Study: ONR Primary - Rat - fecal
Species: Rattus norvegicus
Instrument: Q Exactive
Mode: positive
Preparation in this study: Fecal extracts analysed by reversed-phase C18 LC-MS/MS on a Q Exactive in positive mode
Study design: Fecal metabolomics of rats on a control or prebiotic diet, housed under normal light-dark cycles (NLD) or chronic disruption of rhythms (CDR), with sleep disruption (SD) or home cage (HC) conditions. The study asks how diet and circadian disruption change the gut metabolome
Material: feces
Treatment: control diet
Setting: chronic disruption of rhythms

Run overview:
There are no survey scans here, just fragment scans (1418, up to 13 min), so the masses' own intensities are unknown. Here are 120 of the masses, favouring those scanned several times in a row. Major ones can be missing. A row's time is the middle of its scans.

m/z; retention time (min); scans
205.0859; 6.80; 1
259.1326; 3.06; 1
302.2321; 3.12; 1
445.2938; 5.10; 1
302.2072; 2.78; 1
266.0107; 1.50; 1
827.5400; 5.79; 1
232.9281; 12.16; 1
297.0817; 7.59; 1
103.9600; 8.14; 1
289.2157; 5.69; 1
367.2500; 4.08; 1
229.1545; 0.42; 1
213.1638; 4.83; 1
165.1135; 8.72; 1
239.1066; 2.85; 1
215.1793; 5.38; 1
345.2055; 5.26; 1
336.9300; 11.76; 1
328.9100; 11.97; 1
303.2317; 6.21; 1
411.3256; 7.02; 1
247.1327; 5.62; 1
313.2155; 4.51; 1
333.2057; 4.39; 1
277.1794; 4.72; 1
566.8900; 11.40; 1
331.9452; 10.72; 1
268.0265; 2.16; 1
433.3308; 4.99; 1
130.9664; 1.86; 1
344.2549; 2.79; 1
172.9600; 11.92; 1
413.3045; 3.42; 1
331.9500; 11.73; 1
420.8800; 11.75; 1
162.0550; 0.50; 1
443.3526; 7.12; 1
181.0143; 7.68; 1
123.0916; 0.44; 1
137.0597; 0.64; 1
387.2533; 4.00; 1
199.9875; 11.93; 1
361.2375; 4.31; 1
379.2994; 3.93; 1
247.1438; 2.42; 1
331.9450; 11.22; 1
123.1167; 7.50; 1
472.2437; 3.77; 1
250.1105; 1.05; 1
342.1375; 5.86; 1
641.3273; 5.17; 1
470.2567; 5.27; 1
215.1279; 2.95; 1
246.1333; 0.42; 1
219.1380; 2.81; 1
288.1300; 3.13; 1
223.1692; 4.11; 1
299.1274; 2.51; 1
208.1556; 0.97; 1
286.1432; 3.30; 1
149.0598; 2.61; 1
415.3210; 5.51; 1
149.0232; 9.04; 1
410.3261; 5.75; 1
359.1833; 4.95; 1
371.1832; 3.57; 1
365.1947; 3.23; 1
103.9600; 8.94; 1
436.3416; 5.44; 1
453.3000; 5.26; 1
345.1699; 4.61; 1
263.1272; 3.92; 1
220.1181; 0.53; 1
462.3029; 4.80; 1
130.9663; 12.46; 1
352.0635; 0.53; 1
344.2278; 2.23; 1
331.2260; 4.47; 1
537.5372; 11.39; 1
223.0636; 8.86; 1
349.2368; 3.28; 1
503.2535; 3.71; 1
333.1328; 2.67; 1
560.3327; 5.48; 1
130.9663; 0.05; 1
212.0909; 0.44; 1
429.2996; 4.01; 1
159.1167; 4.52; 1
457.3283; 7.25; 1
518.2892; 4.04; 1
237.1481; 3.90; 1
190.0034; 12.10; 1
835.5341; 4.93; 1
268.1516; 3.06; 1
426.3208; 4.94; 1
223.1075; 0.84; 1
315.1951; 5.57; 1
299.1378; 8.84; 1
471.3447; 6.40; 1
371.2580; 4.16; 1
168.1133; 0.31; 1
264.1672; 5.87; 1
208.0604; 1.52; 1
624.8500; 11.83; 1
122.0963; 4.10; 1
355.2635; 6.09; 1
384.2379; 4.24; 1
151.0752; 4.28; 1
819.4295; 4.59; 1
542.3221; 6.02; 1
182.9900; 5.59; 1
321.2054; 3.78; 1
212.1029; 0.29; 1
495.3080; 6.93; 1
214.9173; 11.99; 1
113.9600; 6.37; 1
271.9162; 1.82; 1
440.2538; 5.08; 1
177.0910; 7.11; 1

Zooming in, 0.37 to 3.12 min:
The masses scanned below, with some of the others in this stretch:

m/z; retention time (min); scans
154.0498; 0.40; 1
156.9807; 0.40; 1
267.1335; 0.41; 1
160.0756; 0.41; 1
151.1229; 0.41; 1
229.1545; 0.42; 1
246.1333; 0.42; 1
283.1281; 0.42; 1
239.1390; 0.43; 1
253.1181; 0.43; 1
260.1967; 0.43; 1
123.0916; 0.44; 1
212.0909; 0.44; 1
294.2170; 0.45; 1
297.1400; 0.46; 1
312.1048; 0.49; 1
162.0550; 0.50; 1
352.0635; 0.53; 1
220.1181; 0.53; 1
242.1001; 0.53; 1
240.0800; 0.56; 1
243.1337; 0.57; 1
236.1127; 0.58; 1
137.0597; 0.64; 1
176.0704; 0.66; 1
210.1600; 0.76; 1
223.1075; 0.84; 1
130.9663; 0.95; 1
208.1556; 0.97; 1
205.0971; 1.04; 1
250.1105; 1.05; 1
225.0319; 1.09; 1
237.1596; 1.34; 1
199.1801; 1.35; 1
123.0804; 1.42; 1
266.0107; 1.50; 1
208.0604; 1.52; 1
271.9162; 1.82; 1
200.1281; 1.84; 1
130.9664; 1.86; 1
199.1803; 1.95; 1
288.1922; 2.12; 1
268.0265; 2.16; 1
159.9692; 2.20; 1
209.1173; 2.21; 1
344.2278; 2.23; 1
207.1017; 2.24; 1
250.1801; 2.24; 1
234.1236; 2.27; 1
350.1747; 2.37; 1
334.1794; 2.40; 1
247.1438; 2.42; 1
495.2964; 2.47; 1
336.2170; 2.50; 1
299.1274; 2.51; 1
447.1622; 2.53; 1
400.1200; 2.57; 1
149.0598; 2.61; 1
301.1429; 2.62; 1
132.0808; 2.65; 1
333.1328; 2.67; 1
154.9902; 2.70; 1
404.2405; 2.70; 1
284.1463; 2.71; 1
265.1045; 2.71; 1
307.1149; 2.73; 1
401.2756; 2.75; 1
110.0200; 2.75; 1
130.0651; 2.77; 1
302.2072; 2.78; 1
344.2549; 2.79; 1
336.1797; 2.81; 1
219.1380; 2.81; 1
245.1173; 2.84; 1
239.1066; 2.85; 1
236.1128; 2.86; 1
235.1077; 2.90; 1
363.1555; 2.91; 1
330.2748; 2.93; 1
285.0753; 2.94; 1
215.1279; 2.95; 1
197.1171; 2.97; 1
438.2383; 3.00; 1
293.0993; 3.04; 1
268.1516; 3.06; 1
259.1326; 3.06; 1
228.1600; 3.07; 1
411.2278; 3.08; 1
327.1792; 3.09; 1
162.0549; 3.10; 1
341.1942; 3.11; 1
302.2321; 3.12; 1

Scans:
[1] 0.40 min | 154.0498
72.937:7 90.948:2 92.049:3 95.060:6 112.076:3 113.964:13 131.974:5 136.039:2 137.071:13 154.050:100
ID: Likely formula C7H7NO3 ([M+H]+, ion C7H8NO3+).

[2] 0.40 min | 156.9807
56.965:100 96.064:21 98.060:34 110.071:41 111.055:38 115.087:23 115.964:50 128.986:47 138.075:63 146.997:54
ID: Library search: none. No formula scored well. Mass differences fit CO to 128.986.

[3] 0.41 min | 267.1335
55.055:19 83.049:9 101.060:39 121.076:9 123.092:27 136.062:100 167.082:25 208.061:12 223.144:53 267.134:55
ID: Ion formula probably C13H19N2O4+. Another ion of the same compound would help confirm this. Estimated probability 0.88.
Annotated peaks: m/z 55.055 C4H7+; m/z 83.049 C5H7O+; m/z 101.060 C5H9O2+; m/z 121.076 C7H9N2+; m/z 123.092 C7H11N2+; m/z 167.082 C8H11N2O2+; m/z 208.061 C10H10NO4+ (C3H9N lost); m/z 223.144 C12H19N2O2+ (CO2 lost); m/z 267.134 precursor

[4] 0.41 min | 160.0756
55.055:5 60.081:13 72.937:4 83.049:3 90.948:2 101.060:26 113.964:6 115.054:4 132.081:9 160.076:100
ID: Ion formula probably C10H10NO+.

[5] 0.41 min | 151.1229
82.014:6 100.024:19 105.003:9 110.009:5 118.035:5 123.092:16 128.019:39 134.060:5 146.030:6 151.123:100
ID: The ion is C9H15N2+. A better scan would help confirm this.

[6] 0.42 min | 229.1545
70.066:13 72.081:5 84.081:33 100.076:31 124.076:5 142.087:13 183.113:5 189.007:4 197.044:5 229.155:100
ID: Likely formula C11H20N2O3 ([M+H]+, ion C11H21N2O3+). Estimated probability 0.81.
Annotated peaks: m/z 70.066 C4H8N+; m/z 72.081 C4H10N+; m/z 84.081 C5H10N+; m/z 100.076 C5H10NO+; m/z 124.076 C7H10NO+; m/z 142.087 C7H12NO2+ (C4H9NO lost); m/z 183.113 C9H15N2O2+ (C2H6O lost); m/z 229.155 precursor

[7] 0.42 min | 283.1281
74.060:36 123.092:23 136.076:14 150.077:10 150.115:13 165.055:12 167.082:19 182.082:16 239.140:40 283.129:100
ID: Tentatively Thr-Tyr, CC(O)C(N)C(=O)NC(Cc1ccc(O)cc1)C(=O)O or a related isomer (C13H18N2O5, [M+H]+). A better scan would help confirm this. Estimated probability 0.58.
Annotated peaks: m/z 74.060 C3H8NO+; m/z 123.092 C7H11N2+; m/z 136.076 C8H10NO+; m/z 150.115 C9H14N2+•; m/z 165.055 C9H9O3+; m/z 167.082 C8H11N2O2+; m/z 182.082 C9H12NO3+; m/z 239.140 C12H19N2O3+ (CO2 lost); m/z 283.129 precursor

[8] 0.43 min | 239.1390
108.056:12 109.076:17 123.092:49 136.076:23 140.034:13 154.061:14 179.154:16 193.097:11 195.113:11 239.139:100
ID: Likely formula C12H18N2O3 ([M+H]+, ion C12H19N2O3+). Estimated probability 0.81.
Annotated peaks: m/z 109.076 C6H9N2+; m/z 123.092 C7H11N2+; m/z 136.076 C8H10NO+; m/z 140.034 C6H6NO3+ (C6H13N lost); m/z 193.097 C10H13N2O2+ (C2H6O lost); m/z 195.113 C10H15N2O2+ (C2H4O lost); m/z 239.139 precursor
Structure candidates for C12H18N2O3 [M+H]+, most likely first: NCCCNC(Cc1ccc(O)cc1)C(=O)O (0.37); other (0.63)

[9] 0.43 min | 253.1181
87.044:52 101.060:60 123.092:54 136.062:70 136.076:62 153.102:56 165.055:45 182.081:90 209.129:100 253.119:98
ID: Ion formula probably C12H17N2O4+. Estimated probability 0.69.
Annotated peaks: m/z 87.044 C4H7O2+; m/z 101.060 C5H9O2+; m/z 123.092 C7H11N2+; m/z 136.076 C8H10NO+; m/z 153.102 C8H13N2O+; m/z 165.055 C9H9O3+ (C3H8N2O lost); m/z 182.081 C9H12NO3+ (C3H5NO lost); m/z 209.129 C11H17N2O2+ (CO2 lost); m/z 253.119 precursor
Structure candidates for C12H16N2O4 [M+H]+, most likely first: CC(N)C(=O)NC(Cc1ccc(O)cc1)C(=O)O (0.10); other (0.90)

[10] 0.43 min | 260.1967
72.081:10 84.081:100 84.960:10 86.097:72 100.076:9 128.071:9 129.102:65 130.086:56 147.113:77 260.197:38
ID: Likely formula C12H25N3O3 ([M+H]+, ion C12H26N3O3+). Estimated probability 0.97. Class: Carboxylic acids and derivatives.
Annotated peaks: m/z 72.081 C4H10N+; m/z 84.081 C5H10N+; m/z 86.097 C5H12N+; m/z 100.076 C5H10NO+; m/z 128.071 C6H10NO2+; m/z 129.102 C6H13N2O+; m/z 130.086 C6H12NO2+; m/z 147.113 C6H15N2O2+; m/z 260.197 precursor
Structure candidates for C12H25N3O3 [M+H]+, most likely first: isoleucyl-lysine, CCC(C)C(N)C(=O)NC(CCCCN)C(=O)O (0.20); leucyllysine, CC(C)CC(N)C(=O)NC(CCCCN)C(=O)O (0.12); other (0.68)

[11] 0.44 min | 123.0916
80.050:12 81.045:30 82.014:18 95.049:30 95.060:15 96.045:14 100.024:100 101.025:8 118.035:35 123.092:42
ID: Ion formula probably C7H11N2+. A better scan would help confirm this.

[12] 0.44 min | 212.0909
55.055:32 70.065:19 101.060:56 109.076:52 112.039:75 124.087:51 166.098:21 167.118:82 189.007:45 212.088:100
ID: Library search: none. No formula scored well. By mass alone: 166.098 C8H12N3O+, 112.039 C5H6NO2+, 109.076 C6H9N2+, 101.060 C5H9O2+, 70.065 C4H8N+, 55.055 C4H7+. Commonly read as 70.065 (proline immonium), though other structures fit.

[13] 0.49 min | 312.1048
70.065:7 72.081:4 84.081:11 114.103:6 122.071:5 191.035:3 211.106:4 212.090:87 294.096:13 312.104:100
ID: Likely formula C12H19NO7 ([M+Na]+, ion C12H19NNaO7+). Estimated probability 0.93. Class: Carboxylic acids and derivatives.
Annotated peaks: m/z 70.065 C4H8N+; m/z 72.081 C4H10N+; m/z 84.081 C5H10N+; m/z 212.090 C8H15NNaO4+; m/z 294.096 C12H17NNaO6+ (H2O lost); m/z 312.104 precursor
Structure candidates for C12H19NO7 [M+Na]+, most likely first: O=C(O)CCCCCC(NC(=O)CCC(=O)O)C(=O)O (in silico) (0.15); other (0.85)

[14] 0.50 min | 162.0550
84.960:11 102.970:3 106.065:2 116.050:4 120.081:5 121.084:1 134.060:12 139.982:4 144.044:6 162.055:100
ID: Likely formula C9H7NO2 ([M+H]+, ion C9H8NO2+). Estimated probability 0.96.
Annotated peaks: m/z 106.065 C7H8N+ (C2O2 lost); m/z 116.050 C8H6N+ (CH2O2 lost); m/z 134.060 C8H8NO+ (CO lost); m/z 144.044 C9H6NO+ (H2O lost); m/z 162.055 precursor
Structure candidates for C9H7NO2 [M+H]+, most likely first: 3-hydroxy-1H-quinolin-2-one, O=c1[nH]c2ccccc2cc1O (0.21); quinoline-2,6-diol, Oc1ccc2nc(O)ccc2c1 (0.04); 2,8-Quinolinediol, O=c1ccc2cccc(O)c2[nH]1 (0.03); other (0.72)

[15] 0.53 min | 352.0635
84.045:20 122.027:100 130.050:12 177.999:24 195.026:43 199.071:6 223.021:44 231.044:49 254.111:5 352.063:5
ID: The ion is C11H18N3O6S2+. Estimated probability 0.99. Class: Carboxylic acids and derivatives.
Annotated peaks: m/z 84.045 C4H6NO+; m/z 122.027 C3H8NO2S+; m/z 130.050 C5H8NO3+; m/z 177.999 C5H8NO2S2+; m/z 195.026 C5H11N2O2S2+; m/z 199.071 C8H11N2O4+; m/z 223.021 C6H11N2O3S2+; m/z 231.044 C8H11N2O4S+; m/z 352.063 precursor
Structure candidates, most likely first: NC(CCC(=O)NC(CSSCC(N)C(=O)O)C(=O)O)C(=O)O as [M+H-H2O]+ (0.19); NC(CCC(=O)NC1CSSCC(C(=O)O)NC1=O)C(=O)O as [M+H]+ (0.08); other (0.73)

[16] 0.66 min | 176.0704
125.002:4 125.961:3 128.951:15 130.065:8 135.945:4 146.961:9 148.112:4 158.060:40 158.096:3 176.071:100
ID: Likely formula C10H9NO2 ([M+H]+, ion C10H10NO2+). Estimated probability 0.93.
Annotated peaks: m/z 130.065 C9H8N+ (CH2O2 lost); m/z 158.060 C10H8NO+ (H2O lost); m/z 176.071 precursor

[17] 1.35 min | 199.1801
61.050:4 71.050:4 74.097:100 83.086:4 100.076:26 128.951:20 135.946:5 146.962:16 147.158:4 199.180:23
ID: Likely formula C11H22N2O ([M+H]+, ion C11H23N2O+). Estimated probability 0.97. Class: Organic carbonic acids and derivatives.
Annotated peaks: m/z 71.050 C4H7O+; m/z 74.097 C4H12N+; m/z 100.076 C5H10NO+ (C6H13N lost); m/z 199.180 precursor
Structure candidates for C11H22N2O [M+H]+, most likely first: 3-cyclohexyl-1,1-diethylurea, CCN(CC)C(=O)NC1CCCCC1 (0.18); other (0.82)

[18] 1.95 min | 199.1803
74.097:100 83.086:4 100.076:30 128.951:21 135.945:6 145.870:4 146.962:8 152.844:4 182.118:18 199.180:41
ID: Likely formula C11H22N2O ([M+H]+, ion C11H23N2O+). Estimated probability 0.97.
Annotated peaks: m/z 74.097 C4H12N+; m/z 100.076 C5H10NO+ (C6H13N lost); m/z 199.180 precursor
Structure candidates for C11H22N2O [M+H]+, most likely first: 3-cyclohexyl-1,1-diethylurea, CCN(CC)C(=O)NC1CCCCC1 (0.18); other (0.82)

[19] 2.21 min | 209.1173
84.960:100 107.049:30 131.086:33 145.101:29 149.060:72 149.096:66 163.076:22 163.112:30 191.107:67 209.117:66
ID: The ion is C12H17O3+. Estimated probability 1.00.
Annotated peaks: m/z 107.049 C7H7O+; m/z 131.086 C10H11+ (C2H6O3 lost); m/z 145.101 C11H13+ (CH2O2 + H2O lost); m/z 149.060 C9H9O2+ (C3H8O lost); m/z 149.096 C10H13O+ (C2H4O2 lost); m/z 163.076 C10H11O2+ (C2H6O lost); m/z 163.112 C11H15O+ (CH2O2 lost); m/z 191.107 C12H15O2+ (H2O lost); m/z 209.117 precursor
Structure candidates, most likely first: 2-[4-oxo-5-[(Z)-pent-2-enyl]cyclopent-2-en-1-yl]acetic acid, CCC=CCC1C(=O)C=CC1CC(=O)O as [M+H]+ (0.19); 12-hydroxyjasmonic acid, O=C(O)CC1CCC(=O)C1CC=CCCO as [M+H-H2O]+ (0.15); O=C1CC2CCC(=O)C2CC=CCCO1 as [M+H]+ (0.04); other (0.62)

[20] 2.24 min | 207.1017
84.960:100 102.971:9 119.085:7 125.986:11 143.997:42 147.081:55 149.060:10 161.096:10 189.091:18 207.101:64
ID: Reads as calcium adduct ion (CaC6H19N2O3+). Estimated probability 0.75.

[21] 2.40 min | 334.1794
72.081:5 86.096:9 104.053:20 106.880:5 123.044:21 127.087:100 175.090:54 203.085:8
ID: Likely formula C14H27N3O4S ([M+H]+, ion C14H28N3O4S+). Estimated probability 0.99.
Annotated peaks: m/z 72.081 C4H10N+; m/z 86.096 C5H12N+; m/z 104.053 C4H10NS+; m/z 123.044 C7H7O2+; m/z 127.087 C6H11N2O+; m/z 175.090 C7H15N2OS+; m/z 203.085 C8H15N2O2S+

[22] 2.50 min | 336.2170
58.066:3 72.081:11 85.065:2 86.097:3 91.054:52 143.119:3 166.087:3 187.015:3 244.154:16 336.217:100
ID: Ion formula probably C19H30NO4+. Estimated probability 0.74.
Annotated peaks: m/z 58.066 C3H8N+; m/z 72.081 C4H10N+; m/z 85.065 C5H9O+; m/z 86.097 C5H12N+; m/z 91.054 C7H7+; m/z 166.087 C9H12NO2+; m/z 244.154 C12H22NO4+ (C7H8 lost); m/z 336.217 precursor

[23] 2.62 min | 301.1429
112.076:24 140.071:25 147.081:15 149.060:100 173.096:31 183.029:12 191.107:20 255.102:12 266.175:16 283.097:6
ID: The ion is C18H21O4+. Estimated probability 0.99.
Annotated peaks: m/z 147.081 C10H11O+; m/z 149.060 C9H9O2+; m/z 173.096 C12H13O+; m/z 191.107 C12H15O2+; m/z 255.102 C16H15O3+ (C2H6O lost)

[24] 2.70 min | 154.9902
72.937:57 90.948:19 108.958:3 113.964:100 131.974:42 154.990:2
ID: Reads as inorganic or metal-containing ion. Estimated probability 0.80.

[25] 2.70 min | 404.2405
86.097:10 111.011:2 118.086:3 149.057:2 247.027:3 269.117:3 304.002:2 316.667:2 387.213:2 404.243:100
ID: Ion formula probably C21H35NNaO5+. Another ion of the same compound would help confirm this.

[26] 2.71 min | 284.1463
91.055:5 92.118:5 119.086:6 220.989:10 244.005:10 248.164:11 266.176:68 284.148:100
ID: Ion formula probably C18H22NS+.

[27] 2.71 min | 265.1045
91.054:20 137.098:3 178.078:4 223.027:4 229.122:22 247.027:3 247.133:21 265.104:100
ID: Ion formula probably C12H18NaO5+. Another ion of the same compound would help confirm this.

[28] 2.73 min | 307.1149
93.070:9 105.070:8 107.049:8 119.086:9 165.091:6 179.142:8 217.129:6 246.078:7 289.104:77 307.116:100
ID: Likely formula C14H20O6 ([M+Na]+, ion C14H20NaO6+). Estimated probability 0.94.
Annotated peaks: m/z 93.070 C7H9+; m/z 105.070 C8H9+; m/z 107.049 C7H7O+; m/z 119.086 C9H11+; m/z 165.091 C10H13O2+; m/z 179.142 C12H19O+; m/z 289.104 C14H18NaO5+ (H2O lost); m/z 307.116 precursor

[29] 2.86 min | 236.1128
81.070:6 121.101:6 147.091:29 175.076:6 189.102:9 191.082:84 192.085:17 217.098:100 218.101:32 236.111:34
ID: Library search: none. No formula scored well.

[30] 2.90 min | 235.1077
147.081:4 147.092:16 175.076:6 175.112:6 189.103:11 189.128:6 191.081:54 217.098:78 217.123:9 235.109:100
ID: Likely formula C12H14N2O3 ([M+H]+, ion C12H15N2O3+). Estimated probability 0.95.
Annotated peaks: m/z 147.081 C10H11O+ (C2H4N2O2 lost); m/z 147.092 C9H11N2+ (C3H4O3 lost); m/z 175.076 C11H11O2+ (CH4N2O lost); m/z 189.103 C11H13N2O+ (CH2O2 lost); m/z 191.081 C10H11N2O2+ (C2H4O lost); m/z 217.098 C12H13N2O2+ (H2O lost); m/z 235.109 precursor
Structure candidates for C12H14N2O3 [M+H]+, most likely first: 4-(2-hydroxyethyl)-6,7-dimethyl-1H-quinoxaline-2,3-dione, Cc1cc2[nH]c(=O)c(=O)n(CCO)c2cc1C (0.29); other (0.71)

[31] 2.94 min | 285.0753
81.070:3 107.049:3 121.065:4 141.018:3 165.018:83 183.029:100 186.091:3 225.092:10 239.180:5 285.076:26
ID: Likely formula C16H12O5 ([M+H]+, ion C16H13O5+). Estimated probability 0.71.
Annotated peaks: m/z 121.065 C8H9O+; m/z 165.018 C8H5O4+; m/z 183.029 C8H7O5+; m/z 285.076 precursor

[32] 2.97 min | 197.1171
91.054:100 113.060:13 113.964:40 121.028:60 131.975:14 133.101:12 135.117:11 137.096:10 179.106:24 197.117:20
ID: The ion is C11H17O3+. Estimated probability 1.00.
Annotated peaks: m/z 91.054 C7H7+; m/z 113.060 C6H9O2+ (C5H8O lost); m/z 133.101 C10H13+ (CH2O2 + H2O lost); m/z 135.117 C10H15+ (CH2O3 lost); m/z 137.096 C9H13O+ (C2H4O2 lost); m/z 179.106 C11H15O2+ (H2O lost); m/z 197.117 precursor
Structure candidates for C11H16O3 [M+H]+, most likely first: Loliolide, CC1(C)CC(O)CC2(C)OC(=O)C=C12 (0.26); CC1(C)CCC(O)C2(C)OC(=O)C=C12 (in silico) (0.04); other (0.70)

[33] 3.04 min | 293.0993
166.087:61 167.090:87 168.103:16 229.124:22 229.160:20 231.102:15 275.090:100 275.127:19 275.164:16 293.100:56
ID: Ion formula probably C13H18NaO6+.

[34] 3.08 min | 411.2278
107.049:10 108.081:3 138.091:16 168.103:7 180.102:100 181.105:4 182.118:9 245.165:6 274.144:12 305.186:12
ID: Likely formula C24H30N2O4 ([M+H]+, ion C24H31N2O4+). Estimated probability 0.88.
Annotated peaks: m/z 107.049 C7H7O+; m/z 138.091 C8H12NO+; m/z 168.103 C9H14NO2+; m/z 180.102 C10H14NO2+; m/z 182.118 C10H16NO2+; m/z 245.165 C15H21N2O+; m/z 274.144 C16H20NO3+; m/z 305.186 C17H25N2O3+

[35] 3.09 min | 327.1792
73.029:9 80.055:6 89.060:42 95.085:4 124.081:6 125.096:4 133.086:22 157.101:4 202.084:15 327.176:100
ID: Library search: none. Formula candidates: C17H27O6+, score 0.47. By mass alone: 157.101 C12H13+, 133.086 C6H13O3+, 125.096 C8H13O+, 95.085 C7H11+, 89.060 C4H9O2+, 73.029 C3H5O2+. Commonly read as 133.086 (polyethylene glycol unit), 89.060 (polyethylene glycol unit), though other structures fit.

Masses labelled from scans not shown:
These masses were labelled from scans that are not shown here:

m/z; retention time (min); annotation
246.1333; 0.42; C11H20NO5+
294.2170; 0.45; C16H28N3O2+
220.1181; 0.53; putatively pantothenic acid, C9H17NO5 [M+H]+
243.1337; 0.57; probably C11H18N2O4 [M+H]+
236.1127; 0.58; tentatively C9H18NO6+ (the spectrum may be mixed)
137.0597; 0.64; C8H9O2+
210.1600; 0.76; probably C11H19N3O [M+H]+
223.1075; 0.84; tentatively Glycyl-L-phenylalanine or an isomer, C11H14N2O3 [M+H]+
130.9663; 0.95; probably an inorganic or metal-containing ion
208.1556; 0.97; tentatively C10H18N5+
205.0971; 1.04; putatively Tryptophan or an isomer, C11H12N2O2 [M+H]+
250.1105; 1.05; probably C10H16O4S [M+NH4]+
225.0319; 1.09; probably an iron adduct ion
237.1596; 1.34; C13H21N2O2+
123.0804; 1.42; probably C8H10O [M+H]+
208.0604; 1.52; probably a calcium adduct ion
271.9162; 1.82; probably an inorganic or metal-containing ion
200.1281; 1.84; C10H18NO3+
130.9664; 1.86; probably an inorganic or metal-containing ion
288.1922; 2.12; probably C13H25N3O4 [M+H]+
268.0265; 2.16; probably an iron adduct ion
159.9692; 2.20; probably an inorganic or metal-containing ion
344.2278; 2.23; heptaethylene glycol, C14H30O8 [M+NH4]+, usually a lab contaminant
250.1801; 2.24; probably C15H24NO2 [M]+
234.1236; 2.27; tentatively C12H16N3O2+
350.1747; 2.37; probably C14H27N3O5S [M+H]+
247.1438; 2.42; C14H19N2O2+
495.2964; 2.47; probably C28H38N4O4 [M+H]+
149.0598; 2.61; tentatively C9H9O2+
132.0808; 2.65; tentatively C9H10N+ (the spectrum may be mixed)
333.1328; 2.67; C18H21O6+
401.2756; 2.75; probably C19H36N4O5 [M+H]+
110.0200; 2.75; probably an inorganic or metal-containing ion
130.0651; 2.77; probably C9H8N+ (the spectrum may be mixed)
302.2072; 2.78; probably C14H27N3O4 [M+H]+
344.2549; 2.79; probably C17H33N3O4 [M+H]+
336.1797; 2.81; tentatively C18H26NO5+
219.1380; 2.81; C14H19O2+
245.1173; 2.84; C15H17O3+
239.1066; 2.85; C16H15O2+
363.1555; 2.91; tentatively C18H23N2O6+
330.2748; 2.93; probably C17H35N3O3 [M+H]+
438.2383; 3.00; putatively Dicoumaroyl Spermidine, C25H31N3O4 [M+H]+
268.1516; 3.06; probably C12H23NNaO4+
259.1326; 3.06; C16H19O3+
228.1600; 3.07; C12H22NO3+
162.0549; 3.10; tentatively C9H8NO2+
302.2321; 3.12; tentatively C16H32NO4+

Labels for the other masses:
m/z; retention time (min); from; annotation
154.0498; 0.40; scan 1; probably C7H7NO3 [M+H]+
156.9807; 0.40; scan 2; unknown
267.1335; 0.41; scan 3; tentatively C13H19N2O4+
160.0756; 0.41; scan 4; tentatively C10H10NO+
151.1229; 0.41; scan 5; probably C9H15N2+
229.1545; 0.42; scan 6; probably C11H20N2O3 [M+H]+
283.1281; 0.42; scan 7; tentatively Thr-Tyr or an isomer, C13H18N2O5 [M+H]+
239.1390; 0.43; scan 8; probably C12H18N2O3 [M+H]+
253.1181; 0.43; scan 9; tentatively C12H17N2O4+
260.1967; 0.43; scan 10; probably C12H25N3O3 [M+H]+
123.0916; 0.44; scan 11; tentatively C7H11N2+
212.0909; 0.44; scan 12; unknown
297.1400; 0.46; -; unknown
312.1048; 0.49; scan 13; probably C12H19NO7 [M+Na]+
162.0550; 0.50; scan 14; probably C9H7NO2 [M+H]+
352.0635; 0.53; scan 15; C11H18N3O6S2+
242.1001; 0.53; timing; probably [M+Na]+ of the molecule that gives 220.1181 (putatively pantothenic acid)
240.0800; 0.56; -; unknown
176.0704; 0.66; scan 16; probably C10H9NO2 [M+H]+
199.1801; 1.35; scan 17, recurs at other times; probably C11H22N2O [M+H]+ (perhaps background, or a peak's tail)
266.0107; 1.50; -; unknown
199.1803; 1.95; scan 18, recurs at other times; probably C11H22N2O [M+H]+ (perhaps background, or a peak's tail)
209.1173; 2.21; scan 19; C12H17O3+
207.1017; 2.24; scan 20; probably a calcium adduct ion
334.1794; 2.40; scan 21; probably C14H27N3O4S [M+H]+
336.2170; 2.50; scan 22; tentatively C19H30NO4+
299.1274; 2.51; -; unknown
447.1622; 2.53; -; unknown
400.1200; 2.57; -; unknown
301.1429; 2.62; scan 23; C18H21O4+
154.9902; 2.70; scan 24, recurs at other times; probably an inorganic or metal-containing ion (perhaps background, or a peak's tail)
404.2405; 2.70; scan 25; tentatively C21H35NNaO5+
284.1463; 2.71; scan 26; tentatively C18H22NS+
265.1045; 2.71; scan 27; tentatively C12H18NaO5+
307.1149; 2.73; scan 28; probably C14H20O6 [M+Na]+
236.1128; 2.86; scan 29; unknown
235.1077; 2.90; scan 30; probably C12H14N2O3 [M+H]+
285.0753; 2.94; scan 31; probably C16H12O5 [M+H]+
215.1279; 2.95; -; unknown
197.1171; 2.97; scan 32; C11H17O3+
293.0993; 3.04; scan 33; tentatively C13H18NaO6+
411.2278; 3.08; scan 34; probably C24H30N2O4 [M+H]+
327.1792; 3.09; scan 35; unknown
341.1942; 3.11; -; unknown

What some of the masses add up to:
- At 0.53 min, 2 masses probably come from one molecule, putatively pantothenic acid (C9H17NO5): 220.1181 [M+H]+ and 242.1001 [M+Na]+.